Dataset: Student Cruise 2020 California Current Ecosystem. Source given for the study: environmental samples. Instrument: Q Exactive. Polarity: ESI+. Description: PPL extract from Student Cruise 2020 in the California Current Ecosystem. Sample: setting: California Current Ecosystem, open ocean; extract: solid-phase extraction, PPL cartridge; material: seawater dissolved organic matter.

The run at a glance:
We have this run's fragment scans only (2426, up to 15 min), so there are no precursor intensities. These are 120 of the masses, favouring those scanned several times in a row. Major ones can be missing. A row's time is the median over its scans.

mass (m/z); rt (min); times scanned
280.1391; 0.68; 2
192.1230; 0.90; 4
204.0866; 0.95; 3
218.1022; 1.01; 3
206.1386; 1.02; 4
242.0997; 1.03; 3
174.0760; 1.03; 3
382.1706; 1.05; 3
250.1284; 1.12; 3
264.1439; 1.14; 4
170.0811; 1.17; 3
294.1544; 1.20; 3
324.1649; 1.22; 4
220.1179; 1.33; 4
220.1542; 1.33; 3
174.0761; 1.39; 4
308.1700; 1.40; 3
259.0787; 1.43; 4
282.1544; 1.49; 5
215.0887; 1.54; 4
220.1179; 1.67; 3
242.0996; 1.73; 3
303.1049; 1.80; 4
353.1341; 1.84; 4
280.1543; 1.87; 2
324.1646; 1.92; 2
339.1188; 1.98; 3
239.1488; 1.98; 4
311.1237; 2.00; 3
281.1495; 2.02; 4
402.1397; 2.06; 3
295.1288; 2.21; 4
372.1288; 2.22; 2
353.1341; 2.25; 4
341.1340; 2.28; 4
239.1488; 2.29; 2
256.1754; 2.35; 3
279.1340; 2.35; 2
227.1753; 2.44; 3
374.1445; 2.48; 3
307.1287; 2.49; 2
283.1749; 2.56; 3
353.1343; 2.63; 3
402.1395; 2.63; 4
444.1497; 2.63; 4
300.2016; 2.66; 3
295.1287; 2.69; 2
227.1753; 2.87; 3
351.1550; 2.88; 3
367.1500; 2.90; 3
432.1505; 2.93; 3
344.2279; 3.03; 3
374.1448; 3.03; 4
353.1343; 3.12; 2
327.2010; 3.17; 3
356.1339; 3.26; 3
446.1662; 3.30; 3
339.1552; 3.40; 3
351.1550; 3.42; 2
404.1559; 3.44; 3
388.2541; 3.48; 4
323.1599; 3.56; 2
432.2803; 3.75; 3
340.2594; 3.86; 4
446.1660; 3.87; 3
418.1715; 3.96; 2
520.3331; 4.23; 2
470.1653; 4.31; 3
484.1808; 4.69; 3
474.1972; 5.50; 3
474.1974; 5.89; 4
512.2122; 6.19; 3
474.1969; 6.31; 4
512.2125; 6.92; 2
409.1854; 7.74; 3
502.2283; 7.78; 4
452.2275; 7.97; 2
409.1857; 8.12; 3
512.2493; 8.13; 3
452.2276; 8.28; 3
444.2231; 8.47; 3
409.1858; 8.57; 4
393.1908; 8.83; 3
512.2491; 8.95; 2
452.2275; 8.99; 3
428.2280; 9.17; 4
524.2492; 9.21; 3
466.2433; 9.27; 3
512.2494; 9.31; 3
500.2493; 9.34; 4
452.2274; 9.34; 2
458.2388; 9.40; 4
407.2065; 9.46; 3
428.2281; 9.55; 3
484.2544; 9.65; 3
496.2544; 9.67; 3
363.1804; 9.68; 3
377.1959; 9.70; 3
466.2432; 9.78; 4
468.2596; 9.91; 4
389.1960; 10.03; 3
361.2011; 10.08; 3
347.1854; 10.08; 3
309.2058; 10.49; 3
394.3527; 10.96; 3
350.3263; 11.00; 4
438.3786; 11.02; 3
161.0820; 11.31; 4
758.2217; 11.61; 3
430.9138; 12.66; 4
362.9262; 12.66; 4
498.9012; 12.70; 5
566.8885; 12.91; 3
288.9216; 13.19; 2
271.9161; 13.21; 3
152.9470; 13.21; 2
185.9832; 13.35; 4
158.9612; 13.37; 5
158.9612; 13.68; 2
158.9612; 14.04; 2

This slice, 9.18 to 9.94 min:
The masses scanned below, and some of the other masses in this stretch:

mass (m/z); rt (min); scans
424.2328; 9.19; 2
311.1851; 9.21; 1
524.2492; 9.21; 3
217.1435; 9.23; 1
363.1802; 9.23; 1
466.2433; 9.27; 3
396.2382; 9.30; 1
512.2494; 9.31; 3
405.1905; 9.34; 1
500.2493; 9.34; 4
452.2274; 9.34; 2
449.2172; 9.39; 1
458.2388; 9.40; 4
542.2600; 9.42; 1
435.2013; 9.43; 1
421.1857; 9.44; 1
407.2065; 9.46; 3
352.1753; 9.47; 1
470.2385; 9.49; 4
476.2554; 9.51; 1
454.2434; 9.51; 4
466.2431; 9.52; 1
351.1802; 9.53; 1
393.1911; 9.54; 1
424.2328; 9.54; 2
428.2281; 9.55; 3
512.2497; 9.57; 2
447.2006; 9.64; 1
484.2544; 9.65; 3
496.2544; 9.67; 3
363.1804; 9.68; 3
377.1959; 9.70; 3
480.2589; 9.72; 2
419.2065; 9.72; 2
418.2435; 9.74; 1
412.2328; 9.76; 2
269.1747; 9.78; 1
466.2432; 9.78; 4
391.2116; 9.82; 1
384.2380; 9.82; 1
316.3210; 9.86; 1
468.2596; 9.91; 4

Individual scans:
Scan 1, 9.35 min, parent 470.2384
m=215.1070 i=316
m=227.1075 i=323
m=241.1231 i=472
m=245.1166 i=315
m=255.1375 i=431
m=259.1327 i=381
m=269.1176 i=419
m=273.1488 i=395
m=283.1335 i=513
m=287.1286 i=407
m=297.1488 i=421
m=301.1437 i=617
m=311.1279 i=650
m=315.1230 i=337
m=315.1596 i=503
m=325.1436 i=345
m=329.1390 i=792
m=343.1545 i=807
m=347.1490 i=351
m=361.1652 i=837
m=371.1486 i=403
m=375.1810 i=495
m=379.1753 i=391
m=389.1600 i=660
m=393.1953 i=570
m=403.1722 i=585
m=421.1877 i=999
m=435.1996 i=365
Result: C23H36NO9+; most likely C23H32O9 as [M+NH4]+. No structure assigned.

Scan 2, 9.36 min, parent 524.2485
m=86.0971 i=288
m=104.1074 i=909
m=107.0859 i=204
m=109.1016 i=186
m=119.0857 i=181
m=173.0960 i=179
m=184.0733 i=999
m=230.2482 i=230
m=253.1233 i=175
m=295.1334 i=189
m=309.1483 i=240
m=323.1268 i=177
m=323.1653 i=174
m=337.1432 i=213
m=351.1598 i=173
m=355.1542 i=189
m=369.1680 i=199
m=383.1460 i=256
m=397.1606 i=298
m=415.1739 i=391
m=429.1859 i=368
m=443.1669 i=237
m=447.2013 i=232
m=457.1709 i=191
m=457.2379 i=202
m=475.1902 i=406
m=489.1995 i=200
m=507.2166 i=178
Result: Fragments with one fitting formula: 119.0857 C9H11+, 109.1016 C8H13+, 107.0859 C8H11+, 104.1074 C5H14NO+, 86.0971 C5H12N+.

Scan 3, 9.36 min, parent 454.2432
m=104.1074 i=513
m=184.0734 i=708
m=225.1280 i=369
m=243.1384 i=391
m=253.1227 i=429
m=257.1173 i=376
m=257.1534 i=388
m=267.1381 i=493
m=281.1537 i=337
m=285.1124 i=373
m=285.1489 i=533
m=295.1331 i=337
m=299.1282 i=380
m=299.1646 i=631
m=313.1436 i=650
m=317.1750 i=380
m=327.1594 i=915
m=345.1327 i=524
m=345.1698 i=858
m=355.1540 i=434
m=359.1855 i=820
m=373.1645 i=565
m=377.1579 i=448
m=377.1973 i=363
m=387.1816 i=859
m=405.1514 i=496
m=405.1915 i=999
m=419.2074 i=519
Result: Losses from the precursor: H2O + NH3 to 419.2074. Fragments with one fitting formula: 104.1074 C5H14NO+.

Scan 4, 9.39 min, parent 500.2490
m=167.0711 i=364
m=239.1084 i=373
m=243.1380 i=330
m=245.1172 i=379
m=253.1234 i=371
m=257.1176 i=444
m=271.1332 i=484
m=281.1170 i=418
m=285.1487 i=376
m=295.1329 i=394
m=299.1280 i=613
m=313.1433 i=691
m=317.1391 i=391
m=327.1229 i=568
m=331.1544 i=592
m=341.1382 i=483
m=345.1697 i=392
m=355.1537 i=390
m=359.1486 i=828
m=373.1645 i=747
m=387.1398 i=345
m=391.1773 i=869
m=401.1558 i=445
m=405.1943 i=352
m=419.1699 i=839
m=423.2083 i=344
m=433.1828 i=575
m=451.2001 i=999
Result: C24H38NO10+; most likely C24H34O10 as [M+NH4]+. No structure assigned.

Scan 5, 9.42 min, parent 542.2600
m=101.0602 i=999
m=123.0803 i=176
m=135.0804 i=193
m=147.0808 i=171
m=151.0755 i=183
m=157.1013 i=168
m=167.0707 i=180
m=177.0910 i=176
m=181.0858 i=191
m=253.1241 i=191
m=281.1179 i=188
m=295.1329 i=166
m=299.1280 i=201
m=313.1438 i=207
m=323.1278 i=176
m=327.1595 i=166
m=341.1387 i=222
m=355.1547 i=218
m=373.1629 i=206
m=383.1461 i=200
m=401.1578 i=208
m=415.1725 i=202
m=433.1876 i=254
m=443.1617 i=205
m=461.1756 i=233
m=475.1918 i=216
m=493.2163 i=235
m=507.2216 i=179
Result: C26H40NO11+; most likely C26H36O11 as [M+NH4]+. No structure assigned.
Peak formulas, by exact mass: 101.0602 = C5H9O2+; 123.0803 = C8H11O+; 135.0804 = C9H11O+; 147.0808 = C10H11O+; 151.0755 = C9H11O2+; 157.1013 = C12H13+; 167.0707 = C9H11O3+; 177.0910 = C11H13O2+; 181.0858 = C10H13O3+; 253.1241 = C17H17O2+; 281.1179 = C18H17O3+; 295.1329 = C19H19O3+; 433.1876 = C23H29O8+

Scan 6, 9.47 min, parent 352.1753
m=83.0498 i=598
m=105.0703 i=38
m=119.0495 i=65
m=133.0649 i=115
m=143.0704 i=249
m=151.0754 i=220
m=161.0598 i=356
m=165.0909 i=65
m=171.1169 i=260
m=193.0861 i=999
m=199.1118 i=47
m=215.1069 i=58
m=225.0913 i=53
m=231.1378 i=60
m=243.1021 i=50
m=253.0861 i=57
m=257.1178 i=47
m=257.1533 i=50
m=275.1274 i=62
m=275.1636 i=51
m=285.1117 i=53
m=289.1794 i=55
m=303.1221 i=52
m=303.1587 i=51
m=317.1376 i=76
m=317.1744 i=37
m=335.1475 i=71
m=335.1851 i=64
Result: C18H26NO6+; most likely C18H22O6 as [M+NH4]+. No structure assigned.
Peak formulas, by exact mass: 83.0498 = C5H7O+; 119.0495 = C8H7O+; 133.0649 = C9H9O+; 143.0704 = C7H11O3+; 151.0754 = C9H11O2+; 161.0598 = C10H9O2+ (loss of C8H17NO4); 165.0909 = C10H13O2+ (loss of C8H13NO4); 171.1169 = C13H15+ (loss of C5H11NO6); 193.0861 = C11H13O3+ (loss of C7H13NO3); 199.1118 = C14H15O+ (loss of C4H11NO5); 215.1069 = C14H15O2+ (loss of C4H11NO4); 225.0913 = C15H13O2+; 231.1378 = C15H19O2+ (loss of C3H7NO4); 243.1021 = C15H15O3+; 253.0861 = C16H13O3+; 257.1178 = C16H17O3+

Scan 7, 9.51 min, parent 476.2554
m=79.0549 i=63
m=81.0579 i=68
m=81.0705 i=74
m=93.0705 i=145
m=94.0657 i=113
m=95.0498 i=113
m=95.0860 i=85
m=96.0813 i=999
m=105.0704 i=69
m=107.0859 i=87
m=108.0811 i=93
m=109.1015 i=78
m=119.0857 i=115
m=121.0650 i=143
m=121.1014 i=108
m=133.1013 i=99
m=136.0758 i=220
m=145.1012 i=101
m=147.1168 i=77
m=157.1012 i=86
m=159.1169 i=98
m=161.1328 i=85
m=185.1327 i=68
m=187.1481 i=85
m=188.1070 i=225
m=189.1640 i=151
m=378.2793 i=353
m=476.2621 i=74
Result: Losses from the precursor: H3PO4 to 378.2793. Fragments with one fitting formula: 161.1328 C12H17+, 159.1169 C12H15+, 157.1012 C12H13+, 147.1168 C11H15+, 145.1012 C11H13+, 136.0758 C8H10NO+, 133.1013 C10H13+, 121.1014 C9H13+, 121.0650 C8H9O+, 119.0857 C9H11+, 109.1015 C8H13+, 108.0811 C7H10N+, 107.0859 C8H11+, 105.0704 C8H9+, 96.0813 C6H10N+, 95.0860 C7H11+, 95.0498 C6H7O+, 94.0657 C6H8N+, 93.0705 C7H9+, 81.0705 C6H9+, 79.0549 C6H7+. Formula candidates: C26H39NO5P+, score 0.31.

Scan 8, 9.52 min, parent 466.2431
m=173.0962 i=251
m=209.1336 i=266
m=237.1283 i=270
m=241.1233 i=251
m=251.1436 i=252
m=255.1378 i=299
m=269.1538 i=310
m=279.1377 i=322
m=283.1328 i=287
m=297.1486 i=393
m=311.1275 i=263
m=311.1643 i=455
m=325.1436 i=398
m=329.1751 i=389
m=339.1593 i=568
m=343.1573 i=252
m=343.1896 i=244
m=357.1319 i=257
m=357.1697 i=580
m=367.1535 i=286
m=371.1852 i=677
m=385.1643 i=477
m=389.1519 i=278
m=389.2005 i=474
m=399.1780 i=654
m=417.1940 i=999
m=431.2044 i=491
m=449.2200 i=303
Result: C24H36NO8+; most likely C24H32O8 as [M+NH4]+. No structure assigned.

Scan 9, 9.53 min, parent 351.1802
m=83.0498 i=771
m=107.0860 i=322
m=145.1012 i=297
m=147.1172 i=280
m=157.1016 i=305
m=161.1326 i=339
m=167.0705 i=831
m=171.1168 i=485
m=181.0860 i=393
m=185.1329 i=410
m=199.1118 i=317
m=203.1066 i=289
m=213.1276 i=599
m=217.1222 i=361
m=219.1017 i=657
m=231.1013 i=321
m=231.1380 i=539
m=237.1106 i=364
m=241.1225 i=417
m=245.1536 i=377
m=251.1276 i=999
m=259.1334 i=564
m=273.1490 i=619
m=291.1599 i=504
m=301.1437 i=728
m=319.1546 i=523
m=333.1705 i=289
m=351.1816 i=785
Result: The ion is C19H27O6+.
Peak formulas, by exact mass: 83.0498 = C5H7O+; 107.0860 = C8H11+; 145.1012 = C11H13+; 147.1172 = C11H15+; 157.1016 = C12H13+ (loss of C7H14O6); 161.1326 = C12H17+ (loss of C7H10O6); 167.0705 = C9H11O3+ (loss of C10H16O3); 171.1168 = C13H15+ (loss of C6H12O6); 181.0860 = C10H13O3+ (loss of C9H14O3); 185.1329 = C14H17+ (loss of C5H10O6); 199.1118 = C14H15O+ (loss of C5H12O5); 203.1066 = C13H15O2+ (loss of C6H12O4); 213.1276 = C15H17O+ (loss of C4H10O5); 217.1222 = C14H17O2+ (loss of C5H10O4); 219.1017 = C13H15O3+ (loss of C6H12O3); 231.1380 = C15H19O2+ (loss of C4H8O4); 241.1225 = C16H17O2+; 245.1536 = C16H21O2+ (loss of C3H6O4); 259.1334 = C16H19O3+ (loss of C3H8O3); 273.1490 = C17H21O3+ (loss of C2H6O3); 291.1599 = C17H23O4+ (loss of C2H4O2); 301.1437 = C18H21O4+; 319.1546 = C18H23O5+ (loss of CH4O); 333.1705 = C19H25O5+ (loss of H2O); 351.1816 = C19H27O6+ precursor

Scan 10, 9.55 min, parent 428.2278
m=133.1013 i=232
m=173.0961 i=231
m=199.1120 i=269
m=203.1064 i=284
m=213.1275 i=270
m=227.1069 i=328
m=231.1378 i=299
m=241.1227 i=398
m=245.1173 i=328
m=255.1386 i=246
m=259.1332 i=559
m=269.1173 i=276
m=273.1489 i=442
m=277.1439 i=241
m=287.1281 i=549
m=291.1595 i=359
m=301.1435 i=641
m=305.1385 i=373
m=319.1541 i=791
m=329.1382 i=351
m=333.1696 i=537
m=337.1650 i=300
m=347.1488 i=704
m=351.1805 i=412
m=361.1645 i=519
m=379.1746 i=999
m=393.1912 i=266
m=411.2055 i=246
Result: C21H34NO8+; most likely C21H30O8 as [M+NH4]+. No structure assigned.
Peak formulas, by exact mass: 133.1013 = C10H13+; 173.0961 = C12H13O+; 199.1120 = C14H15O+; 203.1064 = C13H15O2+; 213.1275 = C15H17O+; 227.1069 = C15H15O2+; 277.1439 = C16H21O4+ (loss of C5H13NO4); 291.1595 = C17H23O4+ (loss of C4H11NO4); 301.1435 = C18H21O4+; 319.1541 = C18H23O5+; 333.1696 = C19H25O5+; 337.1650 = C18H25O6+ (loss of C3H9NO2); 351.1805 = C19H27O6+ (loss of C2H7NO2); 393.1912 = C21H29O7+ (loss of H2O + NH3)

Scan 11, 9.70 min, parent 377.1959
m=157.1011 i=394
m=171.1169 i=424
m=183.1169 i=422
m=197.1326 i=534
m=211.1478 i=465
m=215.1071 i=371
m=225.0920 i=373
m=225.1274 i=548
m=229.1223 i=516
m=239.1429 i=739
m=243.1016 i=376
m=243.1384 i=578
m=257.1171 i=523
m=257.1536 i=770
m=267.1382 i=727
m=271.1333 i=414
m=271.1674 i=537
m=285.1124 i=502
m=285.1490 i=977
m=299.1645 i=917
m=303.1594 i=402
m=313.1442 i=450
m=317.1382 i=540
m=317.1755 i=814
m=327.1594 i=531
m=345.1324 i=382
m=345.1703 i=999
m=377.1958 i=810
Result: C21H29O6+; most likely C21H28O6 as [M+H]+. No structure assigned.
Peak formulas, by exact mass: 157.1011 = C12H13+; 171.1169 = C13H15+; 183.1169 = C14H15+ (loss of C7H14O6); 197.1326 = C15H17+ (loss of C6H12O6); 215.1071 = C14H15O2+ (loss of C7H14O4); 225.1274 = C16H17O+ (loss of C5H12O5); 229.1223 = C15H17O2+ (loss of C6H12O4); 239.1429 = C17H19O+ (loss of C4H10O5); 243.1016 = C15H15O3+ (loss of C6H14O3); 243.1384 = C16H19O2+ (loss of C5H10O4); 257.1536 = C17H21O2+ (loss of C4H8O4); 267.1382 = C18H19O2+; 271.1333 = C17H19O3+ (loss of C4H10O3); 285.1490 = C18H21O3+ (loss of C3H8O3); 299.1645 = C19H23O3+ (loss of C2H6O3); 303.1594 = C18H23O4+ (loss of C3H6O2); 313.1442 = C19H21O4+; 317.1755 = C19H25O4+ (loss of C2H4O2); 327.1594 = C20H23O4+; 345.1703 = C20H25O5+ (loss of CH4O); 377.1958 = C21H29O6+ precursor

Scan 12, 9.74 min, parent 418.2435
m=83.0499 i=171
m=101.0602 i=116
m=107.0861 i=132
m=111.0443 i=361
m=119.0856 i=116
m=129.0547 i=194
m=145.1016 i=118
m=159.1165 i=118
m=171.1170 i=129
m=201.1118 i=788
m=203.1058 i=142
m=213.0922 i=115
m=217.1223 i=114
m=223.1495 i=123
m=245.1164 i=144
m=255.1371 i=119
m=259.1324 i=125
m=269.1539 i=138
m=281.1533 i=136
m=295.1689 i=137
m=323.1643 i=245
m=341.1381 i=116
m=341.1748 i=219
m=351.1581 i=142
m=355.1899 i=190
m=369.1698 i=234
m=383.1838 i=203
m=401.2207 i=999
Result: The ion is C20H36NO8+. This scan alone may not settle the call.

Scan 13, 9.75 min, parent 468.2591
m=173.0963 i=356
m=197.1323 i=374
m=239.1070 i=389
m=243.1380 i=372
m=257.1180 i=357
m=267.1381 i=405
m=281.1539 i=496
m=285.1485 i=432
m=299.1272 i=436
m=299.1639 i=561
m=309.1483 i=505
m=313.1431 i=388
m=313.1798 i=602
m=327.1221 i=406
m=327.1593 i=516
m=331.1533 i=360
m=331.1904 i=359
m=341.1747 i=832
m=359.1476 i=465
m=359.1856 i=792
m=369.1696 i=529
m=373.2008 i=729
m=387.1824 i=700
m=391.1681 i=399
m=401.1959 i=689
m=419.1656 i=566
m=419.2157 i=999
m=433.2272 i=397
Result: C24H38NO8+; most likely C24H34O8 as [M+NH4]+. No structure assigned.

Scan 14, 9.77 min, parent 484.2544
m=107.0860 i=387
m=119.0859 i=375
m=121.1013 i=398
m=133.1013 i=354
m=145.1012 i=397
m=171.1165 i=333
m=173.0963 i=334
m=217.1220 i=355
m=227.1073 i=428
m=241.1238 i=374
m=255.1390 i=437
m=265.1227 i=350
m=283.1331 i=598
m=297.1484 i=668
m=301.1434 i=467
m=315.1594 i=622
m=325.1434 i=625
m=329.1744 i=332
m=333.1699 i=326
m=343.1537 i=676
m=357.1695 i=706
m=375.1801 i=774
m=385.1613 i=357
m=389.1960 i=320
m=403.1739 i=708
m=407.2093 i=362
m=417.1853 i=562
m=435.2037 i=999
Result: C24H38NO9+; most likely C24H34O9 as [M+NH4]+. No structure assigned.

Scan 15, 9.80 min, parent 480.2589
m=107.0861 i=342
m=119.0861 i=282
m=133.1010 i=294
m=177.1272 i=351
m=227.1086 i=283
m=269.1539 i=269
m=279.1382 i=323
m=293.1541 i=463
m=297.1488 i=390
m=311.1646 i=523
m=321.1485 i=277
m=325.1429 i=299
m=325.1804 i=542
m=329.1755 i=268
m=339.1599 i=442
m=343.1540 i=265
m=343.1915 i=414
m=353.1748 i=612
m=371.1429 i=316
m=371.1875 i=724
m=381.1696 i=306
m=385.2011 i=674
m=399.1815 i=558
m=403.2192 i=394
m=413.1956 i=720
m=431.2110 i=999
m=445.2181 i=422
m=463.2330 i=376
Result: C25H38NO8+; most likely C25H34O8 as [M+NH4]+. No structure assigned.

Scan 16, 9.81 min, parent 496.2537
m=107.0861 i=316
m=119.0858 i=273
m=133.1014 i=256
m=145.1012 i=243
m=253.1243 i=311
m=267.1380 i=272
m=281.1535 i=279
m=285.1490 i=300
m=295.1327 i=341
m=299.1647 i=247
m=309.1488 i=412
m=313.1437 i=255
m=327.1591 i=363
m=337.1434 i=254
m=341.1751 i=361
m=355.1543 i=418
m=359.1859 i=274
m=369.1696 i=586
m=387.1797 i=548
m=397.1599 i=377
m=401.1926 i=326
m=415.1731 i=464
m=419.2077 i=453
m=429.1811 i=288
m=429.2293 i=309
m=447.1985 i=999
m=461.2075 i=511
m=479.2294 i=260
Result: The ion is C25H38NO9+. This scan alone may not settle the call.

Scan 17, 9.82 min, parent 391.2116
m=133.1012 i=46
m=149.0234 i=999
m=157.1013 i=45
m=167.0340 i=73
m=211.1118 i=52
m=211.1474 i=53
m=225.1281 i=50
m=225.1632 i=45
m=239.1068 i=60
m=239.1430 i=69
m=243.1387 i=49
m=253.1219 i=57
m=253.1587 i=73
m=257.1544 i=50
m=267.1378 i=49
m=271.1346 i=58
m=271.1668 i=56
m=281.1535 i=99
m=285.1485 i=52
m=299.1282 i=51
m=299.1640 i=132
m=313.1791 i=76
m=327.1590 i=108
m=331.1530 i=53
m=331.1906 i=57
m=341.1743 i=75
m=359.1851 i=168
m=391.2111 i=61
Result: C22H31O6+; most likely C22H30O6 as [M+H]+. No structure assigned.
Peak formulas, by exact mass: 133.1012 = C10H13+; 149.0234 = C8H5O3+; 157.1013 = C12H13+; 167.0340 = C8H7O4+; 211.1118 = C15H15O+ (loss of C7H16O5); 225.1281 = C16H17O+ (loss of C6H14O5); 239.1430 = C17H19O+ (loss of C5H12O5); 243.1387 = C16H19O2+ (loss of C6H12O4); 253.1587 = C18H21O+ (loss of C4H10O5); 257.1544 = C17H21O2+ (loss of C5H10O4); 271.1346 = C17H19O3+ (loss of C5H12O3); 285.1485 = C18H21O3+ (loss of C4H10O3); 331.1906 = C20H27O4+ (loss of C2H4O2); 391.2111 = C22H31O6+ precursor

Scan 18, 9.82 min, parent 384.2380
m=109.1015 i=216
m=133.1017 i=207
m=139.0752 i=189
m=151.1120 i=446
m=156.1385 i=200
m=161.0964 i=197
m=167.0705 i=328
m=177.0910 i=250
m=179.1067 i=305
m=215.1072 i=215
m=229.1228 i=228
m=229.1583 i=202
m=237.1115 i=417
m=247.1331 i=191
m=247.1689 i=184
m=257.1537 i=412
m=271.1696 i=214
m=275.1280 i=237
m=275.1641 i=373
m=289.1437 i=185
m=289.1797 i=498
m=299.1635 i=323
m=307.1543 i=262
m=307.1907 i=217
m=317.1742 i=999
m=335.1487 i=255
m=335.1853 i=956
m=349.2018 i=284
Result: The ion is C20H34NO6+.
Peak formulas, by exact mass: 109.1015 = C8H13+; 133.1017 = C10H13+; 139.0752 = C8H11O2+; 151.1120 = C10H15O+; 156.1385 = C9H18NO+; 161.0964 = C11H13O+; 167.0705 = C9H11O3+; 177.0910 = C11H13O2+; 179.1067 = C11H15O2+; 257.1537 = C17H21O2+; 271.1696 = C18H23O2+; 289.1437 = C17H21O4+; 307.1543 = C17H23O5+; 307.1907 = C18H27O4+ (loss of C2H7NO2); 335.1853 = C19H27O5+; 349.2018 = C20H29O5+ (loss of H2O + NH3)

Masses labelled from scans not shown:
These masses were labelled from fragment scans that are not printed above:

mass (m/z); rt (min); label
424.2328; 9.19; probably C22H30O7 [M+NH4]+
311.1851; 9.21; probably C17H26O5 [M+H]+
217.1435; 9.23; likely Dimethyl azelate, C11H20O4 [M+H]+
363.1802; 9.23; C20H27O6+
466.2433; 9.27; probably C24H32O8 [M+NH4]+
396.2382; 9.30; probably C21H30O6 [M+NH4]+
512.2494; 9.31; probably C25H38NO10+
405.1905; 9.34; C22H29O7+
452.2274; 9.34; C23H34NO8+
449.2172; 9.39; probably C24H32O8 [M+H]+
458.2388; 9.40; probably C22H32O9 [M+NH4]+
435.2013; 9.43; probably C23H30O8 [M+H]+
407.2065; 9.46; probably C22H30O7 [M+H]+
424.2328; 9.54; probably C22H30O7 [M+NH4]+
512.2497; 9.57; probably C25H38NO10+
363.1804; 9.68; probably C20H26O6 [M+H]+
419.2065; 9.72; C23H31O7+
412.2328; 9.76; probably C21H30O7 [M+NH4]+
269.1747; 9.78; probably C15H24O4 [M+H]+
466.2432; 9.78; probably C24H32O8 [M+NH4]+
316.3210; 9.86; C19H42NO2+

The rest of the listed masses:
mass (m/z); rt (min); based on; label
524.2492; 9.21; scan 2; unassigned
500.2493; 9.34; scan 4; probably C24H34O10 [M+NH4]+
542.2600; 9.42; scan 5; probably C26H36O11 [M+NH4]+
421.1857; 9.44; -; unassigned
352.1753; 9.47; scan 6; probably C18H22O6 [M+NH4]+
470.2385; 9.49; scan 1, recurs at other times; probably C23H32O9 [M+NH4]+ (perhaps background, or a peak's tail)
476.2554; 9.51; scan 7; unassigned
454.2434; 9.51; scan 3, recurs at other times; unassigned (perhaps background, or a peak's tail)
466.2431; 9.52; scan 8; probably C24H32O8 [M+NH4]+
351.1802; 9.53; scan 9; C19H27O6+
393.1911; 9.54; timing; probably [M+H-H2O]+ of the molecule that gives 428.2281 (C21H30O8)
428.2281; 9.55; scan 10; probably C21H30O8 [M+NH4]+
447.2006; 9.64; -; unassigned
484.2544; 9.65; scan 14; probably C24H34O9 [M+NH4]+
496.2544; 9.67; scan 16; probably C25H38NO9+
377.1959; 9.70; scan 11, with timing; probably [M+H-H2O]+ of the molecule that gives 412.2328 (C21H30O7)
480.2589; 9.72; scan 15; probably C25H34O8 [M+NH4]+
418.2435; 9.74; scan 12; probably C20H36NO8+
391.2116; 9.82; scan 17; probably C22H30O6 [M+H]+
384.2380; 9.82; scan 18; C20H34NO6+
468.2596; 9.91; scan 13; probably C24H34O8 [M+NH4]+

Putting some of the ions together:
- At 9.55 min, 2 masses probably come from one molecule, C21H30O8: 428.2281 [M+NH4]+ and 393.1911 [M+H-H2O]+.
- At 9.76 min, 2 masses probably come from one molecule, C21H30O7: 412.2328 [M+NH4]+ and 377.1959 [M+H-H2O]+.